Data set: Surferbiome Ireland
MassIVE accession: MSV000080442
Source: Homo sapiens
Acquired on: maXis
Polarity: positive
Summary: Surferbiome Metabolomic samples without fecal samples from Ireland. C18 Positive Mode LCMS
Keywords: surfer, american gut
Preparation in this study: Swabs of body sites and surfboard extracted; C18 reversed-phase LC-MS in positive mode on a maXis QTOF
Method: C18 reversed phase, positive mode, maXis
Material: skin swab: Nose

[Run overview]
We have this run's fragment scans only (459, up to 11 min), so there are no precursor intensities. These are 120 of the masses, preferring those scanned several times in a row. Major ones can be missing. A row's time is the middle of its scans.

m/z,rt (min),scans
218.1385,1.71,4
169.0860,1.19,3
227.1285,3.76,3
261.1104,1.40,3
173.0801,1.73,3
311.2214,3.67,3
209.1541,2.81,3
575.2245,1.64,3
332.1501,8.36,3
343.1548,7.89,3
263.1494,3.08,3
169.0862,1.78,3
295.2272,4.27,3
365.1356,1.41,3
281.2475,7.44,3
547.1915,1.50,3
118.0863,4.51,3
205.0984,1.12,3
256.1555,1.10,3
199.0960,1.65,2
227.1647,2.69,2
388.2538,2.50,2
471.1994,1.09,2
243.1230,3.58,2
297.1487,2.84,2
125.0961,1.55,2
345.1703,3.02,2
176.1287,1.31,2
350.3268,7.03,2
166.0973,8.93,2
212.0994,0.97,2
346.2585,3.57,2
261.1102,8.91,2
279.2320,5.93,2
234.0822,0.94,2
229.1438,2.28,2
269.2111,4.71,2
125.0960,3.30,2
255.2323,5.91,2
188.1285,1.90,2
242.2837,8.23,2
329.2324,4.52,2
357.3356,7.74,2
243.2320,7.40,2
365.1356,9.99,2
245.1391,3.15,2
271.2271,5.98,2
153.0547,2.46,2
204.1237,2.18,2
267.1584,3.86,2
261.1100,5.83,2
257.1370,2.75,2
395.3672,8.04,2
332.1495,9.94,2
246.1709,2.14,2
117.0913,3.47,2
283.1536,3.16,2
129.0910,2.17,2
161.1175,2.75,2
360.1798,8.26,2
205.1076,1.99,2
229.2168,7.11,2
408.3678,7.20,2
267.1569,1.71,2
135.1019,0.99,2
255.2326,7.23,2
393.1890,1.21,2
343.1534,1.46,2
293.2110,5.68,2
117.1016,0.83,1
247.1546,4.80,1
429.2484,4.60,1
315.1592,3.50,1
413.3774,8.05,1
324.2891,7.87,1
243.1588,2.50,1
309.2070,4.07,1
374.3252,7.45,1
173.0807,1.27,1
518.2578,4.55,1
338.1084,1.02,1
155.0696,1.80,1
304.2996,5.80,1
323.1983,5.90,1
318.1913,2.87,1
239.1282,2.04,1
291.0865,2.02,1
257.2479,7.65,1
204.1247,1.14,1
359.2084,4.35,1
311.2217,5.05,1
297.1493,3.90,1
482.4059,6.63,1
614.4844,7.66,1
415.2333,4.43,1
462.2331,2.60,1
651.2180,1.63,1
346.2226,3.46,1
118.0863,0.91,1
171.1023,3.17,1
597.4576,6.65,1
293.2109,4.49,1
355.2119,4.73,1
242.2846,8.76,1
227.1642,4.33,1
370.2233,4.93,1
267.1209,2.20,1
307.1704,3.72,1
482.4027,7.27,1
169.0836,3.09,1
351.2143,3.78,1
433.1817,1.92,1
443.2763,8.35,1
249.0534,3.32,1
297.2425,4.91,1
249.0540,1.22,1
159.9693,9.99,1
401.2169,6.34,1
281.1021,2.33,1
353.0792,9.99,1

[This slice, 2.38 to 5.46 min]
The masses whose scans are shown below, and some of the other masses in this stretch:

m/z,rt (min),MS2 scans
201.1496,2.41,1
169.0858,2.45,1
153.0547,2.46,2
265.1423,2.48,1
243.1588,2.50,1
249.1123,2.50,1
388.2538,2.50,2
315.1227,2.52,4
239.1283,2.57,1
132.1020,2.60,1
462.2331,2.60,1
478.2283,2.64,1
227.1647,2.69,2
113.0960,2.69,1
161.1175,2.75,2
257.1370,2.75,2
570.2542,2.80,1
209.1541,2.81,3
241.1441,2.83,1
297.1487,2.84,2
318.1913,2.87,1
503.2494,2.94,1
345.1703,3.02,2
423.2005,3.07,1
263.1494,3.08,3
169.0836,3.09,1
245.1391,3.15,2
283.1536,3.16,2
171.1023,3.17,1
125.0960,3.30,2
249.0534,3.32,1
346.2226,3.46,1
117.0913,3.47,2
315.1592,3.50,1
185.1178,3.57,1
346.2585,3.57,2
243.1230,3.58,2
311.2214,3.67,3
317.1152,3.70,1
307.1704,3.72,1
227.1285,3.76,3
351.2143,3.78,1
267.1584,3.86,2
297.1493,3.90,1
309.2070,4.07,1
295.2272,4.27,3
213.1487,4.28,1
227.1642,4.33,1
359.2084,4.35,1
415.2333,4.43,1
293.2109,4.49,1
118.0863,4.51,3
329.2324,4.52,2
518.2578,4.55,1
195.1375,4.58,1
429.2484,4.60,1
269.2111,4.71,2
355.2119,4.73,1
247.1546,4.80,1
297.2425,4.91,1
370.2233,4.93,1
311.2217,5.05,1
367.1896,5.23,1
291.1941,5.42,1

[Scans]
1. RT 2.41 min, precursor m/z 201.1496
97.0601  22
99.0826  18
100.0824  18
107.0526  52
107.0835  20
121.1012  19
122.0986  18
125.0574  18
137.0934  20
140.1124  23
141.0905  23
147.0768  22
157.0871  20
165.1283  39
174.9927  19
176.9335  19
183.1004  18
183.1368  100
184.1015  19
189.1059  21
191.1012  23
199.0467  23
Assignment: Composition C11H21O3+; not identified further. Much of the strong signal is not assigned to this ion.

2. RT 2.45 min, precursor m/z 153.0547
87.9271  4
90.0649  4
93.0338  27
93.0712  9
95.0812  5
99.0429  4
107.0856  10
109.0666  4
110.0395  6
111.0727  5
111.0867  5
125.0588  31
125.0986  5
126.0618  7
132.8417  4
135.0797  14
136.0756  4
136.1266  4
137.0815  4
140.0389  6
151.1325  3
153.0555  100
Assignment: Likely formula C8H8O3 ([M+H]+, ion C8H9O3+).

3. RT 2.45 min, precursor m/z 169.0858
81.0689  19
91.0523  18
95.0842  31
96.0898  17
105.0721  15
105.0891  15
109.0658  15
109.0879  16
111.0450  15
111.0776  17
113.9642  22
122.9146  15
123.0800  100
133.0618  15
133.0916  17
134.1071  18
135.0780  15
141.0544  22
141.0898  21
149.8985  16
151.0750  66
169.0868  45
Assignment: Composition C9H13O3+; not identified further.

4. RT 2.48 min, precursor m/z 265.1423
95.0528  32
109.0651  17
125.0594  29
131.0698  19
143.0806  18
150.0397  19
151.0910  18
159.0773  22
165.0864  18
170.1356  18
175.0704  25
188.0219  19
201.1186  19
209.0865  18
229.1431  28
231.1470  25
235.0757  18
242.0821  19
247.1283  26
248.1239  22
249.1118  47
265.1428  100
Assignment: Ion formula probably C15H21O4+. This scan alone may not settle the call. Much of the strong signal is not assigned to this ion.

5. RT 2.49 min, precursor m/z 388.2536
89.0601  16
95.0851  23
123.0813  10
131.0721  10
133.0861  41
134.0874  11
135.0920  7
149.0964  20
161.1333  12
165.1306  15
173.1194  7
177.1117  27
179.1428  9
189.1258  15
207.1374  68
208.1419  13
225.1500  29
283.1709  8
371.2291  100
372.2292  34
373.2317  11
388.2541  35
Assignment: [M+NH4]+ of C16H34O9, probably Octaethylene glycol, OCCOCCOCCOCCOCCOCCOCCOCCO. Likely class: Organooxygen compounds.
Possible structures for C16H34O9 [M+NH4]+ (probability): 0.80 Octaethylene glycol, OCCOCCOCCOCCOCCOCCOCCOCCO | 0.20 none of these

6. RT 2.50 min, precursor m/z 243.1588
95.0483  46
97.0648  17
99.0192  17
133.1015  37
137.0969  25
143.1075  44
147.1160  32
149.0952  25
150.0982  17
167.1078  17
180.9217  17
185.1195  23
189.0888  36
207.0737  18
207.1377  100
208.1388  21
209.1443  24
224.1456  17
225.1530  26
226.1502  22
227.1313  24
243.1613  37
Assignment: Ion formula probably C13H23O4+. Much of the strong signal is not assigned to this ion.

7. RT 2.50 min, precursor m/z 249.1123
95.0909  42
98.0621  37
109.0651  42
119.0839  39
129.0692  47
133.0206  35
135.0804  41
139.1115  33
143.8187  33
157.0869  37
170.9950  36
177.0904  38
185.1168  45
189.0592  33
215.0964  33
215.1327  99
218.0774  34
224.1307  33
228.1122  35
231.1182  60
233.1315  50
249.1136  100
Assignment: Composition C14H17O4+; not identified further. This scan alone may not settle the call. Much of the strong signal is not assigned to this ion.

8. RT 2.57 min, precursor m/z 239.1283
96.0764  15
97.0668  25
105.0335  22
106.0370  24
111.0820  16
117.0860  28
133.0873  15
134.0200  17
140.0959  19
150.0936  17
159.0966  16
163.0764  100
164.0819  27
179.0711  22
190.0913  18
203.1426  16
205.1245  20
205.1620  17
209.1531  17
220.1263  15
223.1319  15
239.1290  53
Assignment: Likely formula C13H18O4 ([M+H]+, ion C13H19O4+). Much of the strong signal is not assigned to this ion.

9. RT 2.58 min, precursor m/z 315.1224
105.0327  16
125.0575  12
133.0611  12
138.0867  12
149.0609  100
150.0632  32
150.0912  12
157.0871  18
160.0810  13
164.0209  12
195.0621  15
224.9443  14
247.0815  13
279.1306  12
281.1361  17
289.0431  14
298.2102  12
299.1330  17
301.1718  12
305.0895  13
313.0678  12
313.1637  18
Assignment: Ion formula probably C18H19O5+. This scan alone may not settle the call. Much of the strong signal is not assigned to this ion.

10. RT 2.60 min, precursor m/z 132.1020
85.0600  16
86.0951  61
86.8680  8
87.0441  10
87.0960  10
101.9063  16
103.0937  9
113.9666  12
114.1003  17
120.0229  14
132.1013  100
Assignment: Composition C6H14NO2+; not identified further.

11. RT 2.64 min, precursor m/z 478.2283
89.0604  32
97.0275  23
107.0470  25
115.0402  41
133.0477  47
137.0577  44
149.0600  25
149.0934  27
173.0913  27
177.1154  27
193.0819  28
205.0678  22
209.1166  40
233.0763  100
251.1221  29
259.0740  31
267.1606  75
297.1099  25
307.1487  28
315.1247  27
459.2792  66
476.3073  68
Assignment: Composition C21H36NO11+; not identified further. This scan alone may not settle the call.

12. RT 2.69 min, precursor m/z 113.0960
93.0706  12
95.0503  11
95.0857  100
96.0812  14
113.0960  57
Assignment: Composition C7H13O+; not identified further. Likely class: Organooxygen compounds.

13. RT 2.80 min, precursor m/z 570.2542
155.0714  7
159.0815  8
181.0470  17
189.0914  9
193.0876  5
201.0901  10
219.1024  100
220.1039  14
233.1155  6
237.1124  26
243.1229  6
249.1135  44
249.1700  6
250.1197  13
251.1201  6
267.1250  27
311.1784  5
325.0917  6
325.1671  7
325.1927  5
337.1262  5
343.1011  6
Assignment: Composition C27H40NO12+; not identified further.

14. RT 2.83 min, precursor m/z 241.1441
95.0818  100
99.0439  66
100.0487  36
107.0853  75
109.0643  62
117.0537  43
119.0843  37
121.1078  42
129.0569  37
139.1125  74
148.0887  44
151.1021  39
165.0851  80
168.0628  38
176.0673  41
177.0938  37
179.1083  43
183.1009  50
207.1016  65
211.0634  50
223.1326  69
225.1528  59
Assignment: Ion formula probably C13H21O4+. Much of the strong signal is not assigned to this ion.

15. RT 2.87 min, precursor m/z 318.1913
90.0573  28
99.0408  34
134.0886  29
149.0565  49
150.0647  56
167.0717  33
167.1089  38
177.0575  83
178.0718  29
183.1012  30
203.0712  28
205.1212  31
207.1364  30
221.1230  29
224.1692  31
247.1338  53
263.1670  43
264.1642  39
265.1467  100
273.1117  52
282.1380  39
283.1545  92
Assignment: Ion formula probably C15H28NO6+. The call may need more than this one scan. Much of the strong signal is not assigned to this ion.

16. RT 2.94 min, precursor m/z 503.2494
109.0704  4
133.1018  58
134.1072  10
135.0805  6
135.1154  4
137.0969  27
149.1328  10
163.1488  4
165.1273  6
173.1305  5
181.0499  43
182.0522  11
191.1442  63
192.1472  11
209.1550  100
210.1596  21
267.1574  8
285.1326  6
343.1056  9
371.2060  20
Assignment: Likely formula C24H38O11 ([M+H]+, ion C24H39O11+). Likely class: Fatty Acyls.
Possible structures for C24H38O11 [M+H]+ (probability): 0.25 CC1=C(C=CC(C)OC2OC(COC3OCC(O)C(O)C3O)C(O)C(O)C2O)C(C)(C)CC(=O)C1 | 0.07 CC1=CC(=O)CC(C)(C)C1C=CC(C)OC1OC(COC2OC(CO)C(O)C2O)C(O)C(O)C1O | 0.05 CC1=C(C=CC(C)OC2OC(CO)C(O)C(O)C2OC2OCC(O)(CO)C2O)C(C)(C)CC(=O)C1 | 0.03 3-Oxo-alpha-ionol 9-[apiosyl-(1->6)-glucoside], CC1=CC(=O)CC(C)(C)C1C=CC(C)OC1OC(COC2OCC(O)(CO)C2O)C(O)C(O)C1O | 0.60 none of these

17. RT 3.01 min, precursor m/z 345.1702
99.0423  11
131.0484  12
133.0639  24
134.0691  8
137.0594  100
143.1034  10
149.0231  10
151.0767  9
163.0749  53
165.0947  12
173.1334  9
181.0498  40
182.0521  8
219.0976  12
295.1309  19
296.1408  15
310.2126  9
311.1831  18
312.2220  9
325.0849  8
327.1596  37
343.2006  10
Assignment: Composition C20H25O5+; not identified further.
Possible structures (probability): 0.09 Secoisolariciresinol, COc1cc(CC(CO)C(CO)Cc2ccc(O)c(OC)c2)ccc1O as [M+H-H2O]+ | 0.07 3,4-Divanillyltetrahydrofuran, COc1cc(CC2COCC2Cc2ccc(O)c(OC)c2)ccc1O as [M+H]+ | 0.84 none of these

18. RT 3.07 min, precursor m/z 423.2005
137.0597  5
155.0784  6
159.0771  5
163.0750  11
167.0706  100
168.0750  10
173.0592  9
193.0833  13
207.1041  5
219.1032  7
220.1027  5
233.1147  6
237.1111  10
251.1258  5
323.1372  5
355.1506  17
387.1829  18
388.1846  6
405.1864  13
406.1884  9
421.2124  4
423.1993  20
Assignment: Not annotated.

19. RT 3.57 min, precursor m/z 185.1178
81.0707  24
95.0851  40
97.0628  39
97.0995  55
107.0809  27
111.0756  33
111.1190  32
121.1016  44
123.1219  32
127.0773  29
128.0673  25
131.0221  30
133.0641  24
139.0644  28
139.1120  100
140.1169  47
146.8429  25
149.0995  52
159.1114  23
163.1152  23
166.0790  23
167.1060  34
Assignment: Composition C10H17O3+; not identified further. Much of the strong signal is not assigned to this ion.

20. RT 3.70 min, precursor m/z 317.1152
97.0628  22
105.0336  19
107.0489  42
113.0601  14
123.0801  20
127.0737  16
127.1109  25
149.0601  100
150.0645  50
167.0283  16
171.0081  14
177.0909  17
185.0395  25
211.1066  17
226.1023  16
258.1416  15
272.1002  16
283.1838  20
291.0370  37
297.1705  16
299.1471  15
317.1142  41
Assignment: Ion formula probably C15H22ClO5+. The call may need more than this one scan. Much of the strong signal is not assigned to this ion.

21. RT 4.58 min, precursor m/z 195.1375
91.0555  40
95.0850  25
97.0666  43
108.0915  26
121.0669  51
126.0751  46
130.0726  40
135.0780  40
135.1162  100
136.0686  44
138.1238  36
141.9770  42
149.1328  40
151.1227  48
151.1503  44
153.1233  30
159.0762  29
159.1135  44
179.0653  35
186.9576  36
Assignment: Likely formula C12H18O2 ([M+H]+, ion C12H19O2+).

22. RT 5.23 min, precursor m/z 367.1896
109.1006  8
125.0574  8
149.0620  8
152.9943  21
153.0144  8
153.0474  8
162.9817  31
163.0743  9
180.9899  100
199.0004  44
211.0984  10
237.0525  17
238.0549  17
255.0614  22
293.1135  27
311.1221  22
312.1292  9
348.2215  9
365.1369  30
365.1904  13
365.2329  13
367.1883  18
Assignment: Likely formula C16H31O7P ([M+H]+, ion C16H32O7P+).
Possible structures for C16H31O7P [M+H]+ (probability): 0.13 diethyl 2-dibutoxyphosphorylbutanedioate, CCCCOP(=O)(OCCCC)C(CC(=O)OCC)C(=O)OCC | 0.11 CCCCOC(=O)CC(C(=O)O)P(=O)(OCCCC)OCCCC (in silico) | 0.04 CCCCOC(=O)C(CC(=O)OCC)P(=O)(OCC)OCCCC (in silico) | 0.72 none of these

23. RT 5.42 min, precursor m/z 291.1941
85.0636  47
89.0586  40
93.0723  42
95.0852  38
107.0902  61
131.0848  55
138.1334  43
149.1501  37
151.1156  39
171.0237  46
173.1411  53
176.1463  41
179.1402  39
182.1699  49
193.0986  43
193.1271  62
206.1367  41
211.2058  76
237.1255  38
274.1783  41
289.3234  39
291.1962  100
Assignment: Ion formula probably C18H27O3+. This scan alone may not settle the call. Much of the strong signal is not assigned to this ion.

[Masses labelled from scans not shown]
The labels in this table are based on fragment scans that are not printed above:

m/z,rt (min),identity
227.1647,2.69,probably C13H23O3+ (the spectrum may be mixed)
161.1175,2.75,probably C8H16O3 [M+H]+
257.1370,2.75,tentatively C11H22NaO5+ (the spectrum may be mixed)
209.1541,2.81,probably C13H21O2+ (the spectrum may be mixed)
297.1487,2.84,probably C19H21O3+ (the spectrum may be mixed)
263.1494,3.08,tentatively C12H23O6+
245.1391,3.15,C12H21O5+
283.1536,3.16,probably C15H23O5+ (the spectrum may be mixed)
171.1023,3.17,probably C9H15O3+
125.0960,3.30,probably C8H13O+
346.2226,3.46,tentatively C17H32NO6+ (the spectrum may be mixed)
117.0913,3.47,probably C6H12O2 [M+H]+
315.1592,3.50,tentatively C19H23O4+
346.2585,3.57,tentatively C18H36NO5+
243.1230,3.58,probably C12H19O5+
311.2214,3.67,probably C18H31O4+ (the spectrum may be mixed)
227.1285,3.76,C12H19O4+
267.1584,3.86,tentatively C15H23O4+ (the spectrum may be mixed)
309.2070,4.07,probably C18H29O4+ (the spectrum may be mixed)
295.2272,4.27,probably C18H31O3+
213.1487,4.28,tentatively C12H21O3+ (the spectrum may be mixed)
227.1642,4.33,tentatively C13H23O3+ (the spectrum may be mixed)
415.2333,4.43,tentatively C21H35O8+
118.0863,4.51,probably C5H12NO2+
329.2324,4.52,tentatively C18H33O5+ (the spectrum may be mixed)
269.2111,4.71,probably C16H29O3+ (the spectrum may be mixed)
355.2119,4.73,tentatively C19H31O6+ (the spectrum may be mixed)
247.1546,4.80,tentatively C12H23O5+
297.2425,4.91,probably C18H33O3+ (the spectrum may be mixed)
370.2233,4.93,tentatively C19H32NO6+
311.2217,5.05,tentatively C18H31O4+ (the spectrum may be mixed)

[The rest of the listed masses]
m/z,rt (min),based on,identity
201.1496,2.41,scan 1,probably C11H21O3+ (the spectrum may be mixed)
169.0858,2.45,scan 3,probably C9H13O3+
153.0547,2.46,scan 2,probably C8H8O3 [M+H]+
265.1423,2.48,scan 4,tentatively C15H21O4+ (the spectrum may be mixed)
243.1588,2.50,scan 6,tentatively C13H23O4+ (the spectrum may be mixed)
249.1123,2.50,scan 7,probably C14H17O4+ (the spectrum may be mixed)
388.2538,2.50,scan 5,"likely Octaethylene glycol, C16H34O9 [M+NH4]+, usually a lab contaminant"
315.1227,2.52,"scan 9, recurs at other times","tentatively C18H19O5+ (the spectrum may be mixed) (perhaps background, or a peak's tail)"
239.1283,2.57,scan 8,probably C13H18O4 [M+H]+ (the spectrum may be mixed)
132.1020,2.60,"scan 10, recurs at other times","probably C6H14NO2+ (perhaps background, or a peak's tail)"
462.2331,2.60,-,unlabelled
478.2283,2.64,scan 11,probably C21H36NO11+
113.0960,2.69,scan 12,C7H13O+
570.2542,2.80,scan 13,C27H40NO12+
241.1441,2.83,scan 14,tentatively C13H21O4+ (the spectrum may be mixed)
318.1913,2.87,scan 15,tentatively C15H28NO6+ (the spectrum may be mixed)
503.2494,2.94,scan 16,probably C24H38O11 [M+H]+
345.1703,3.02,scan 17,C20H25O5+
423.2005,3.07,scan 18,unlabelled
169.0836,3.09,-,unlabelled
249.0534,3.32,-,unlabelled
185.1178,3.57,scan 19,probably C10H17O3+ (the spectrum may be mixed)
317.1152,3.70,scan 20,tentatively C15H22ClO5+ (the spectrum may be mixed)
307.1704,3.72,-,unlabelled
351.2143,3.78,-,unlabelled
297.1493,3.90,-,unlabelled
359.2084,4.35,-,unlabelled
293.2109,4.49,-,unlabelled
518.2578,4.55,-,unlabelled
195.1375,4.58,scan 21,probably C12H18O2 [M+H]+
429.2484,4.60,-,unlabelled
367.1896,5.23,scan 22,probably C16H31O7P [M+H]+
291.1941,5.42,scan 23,tentatively C18H27O3+ (the spectrum may be mixed)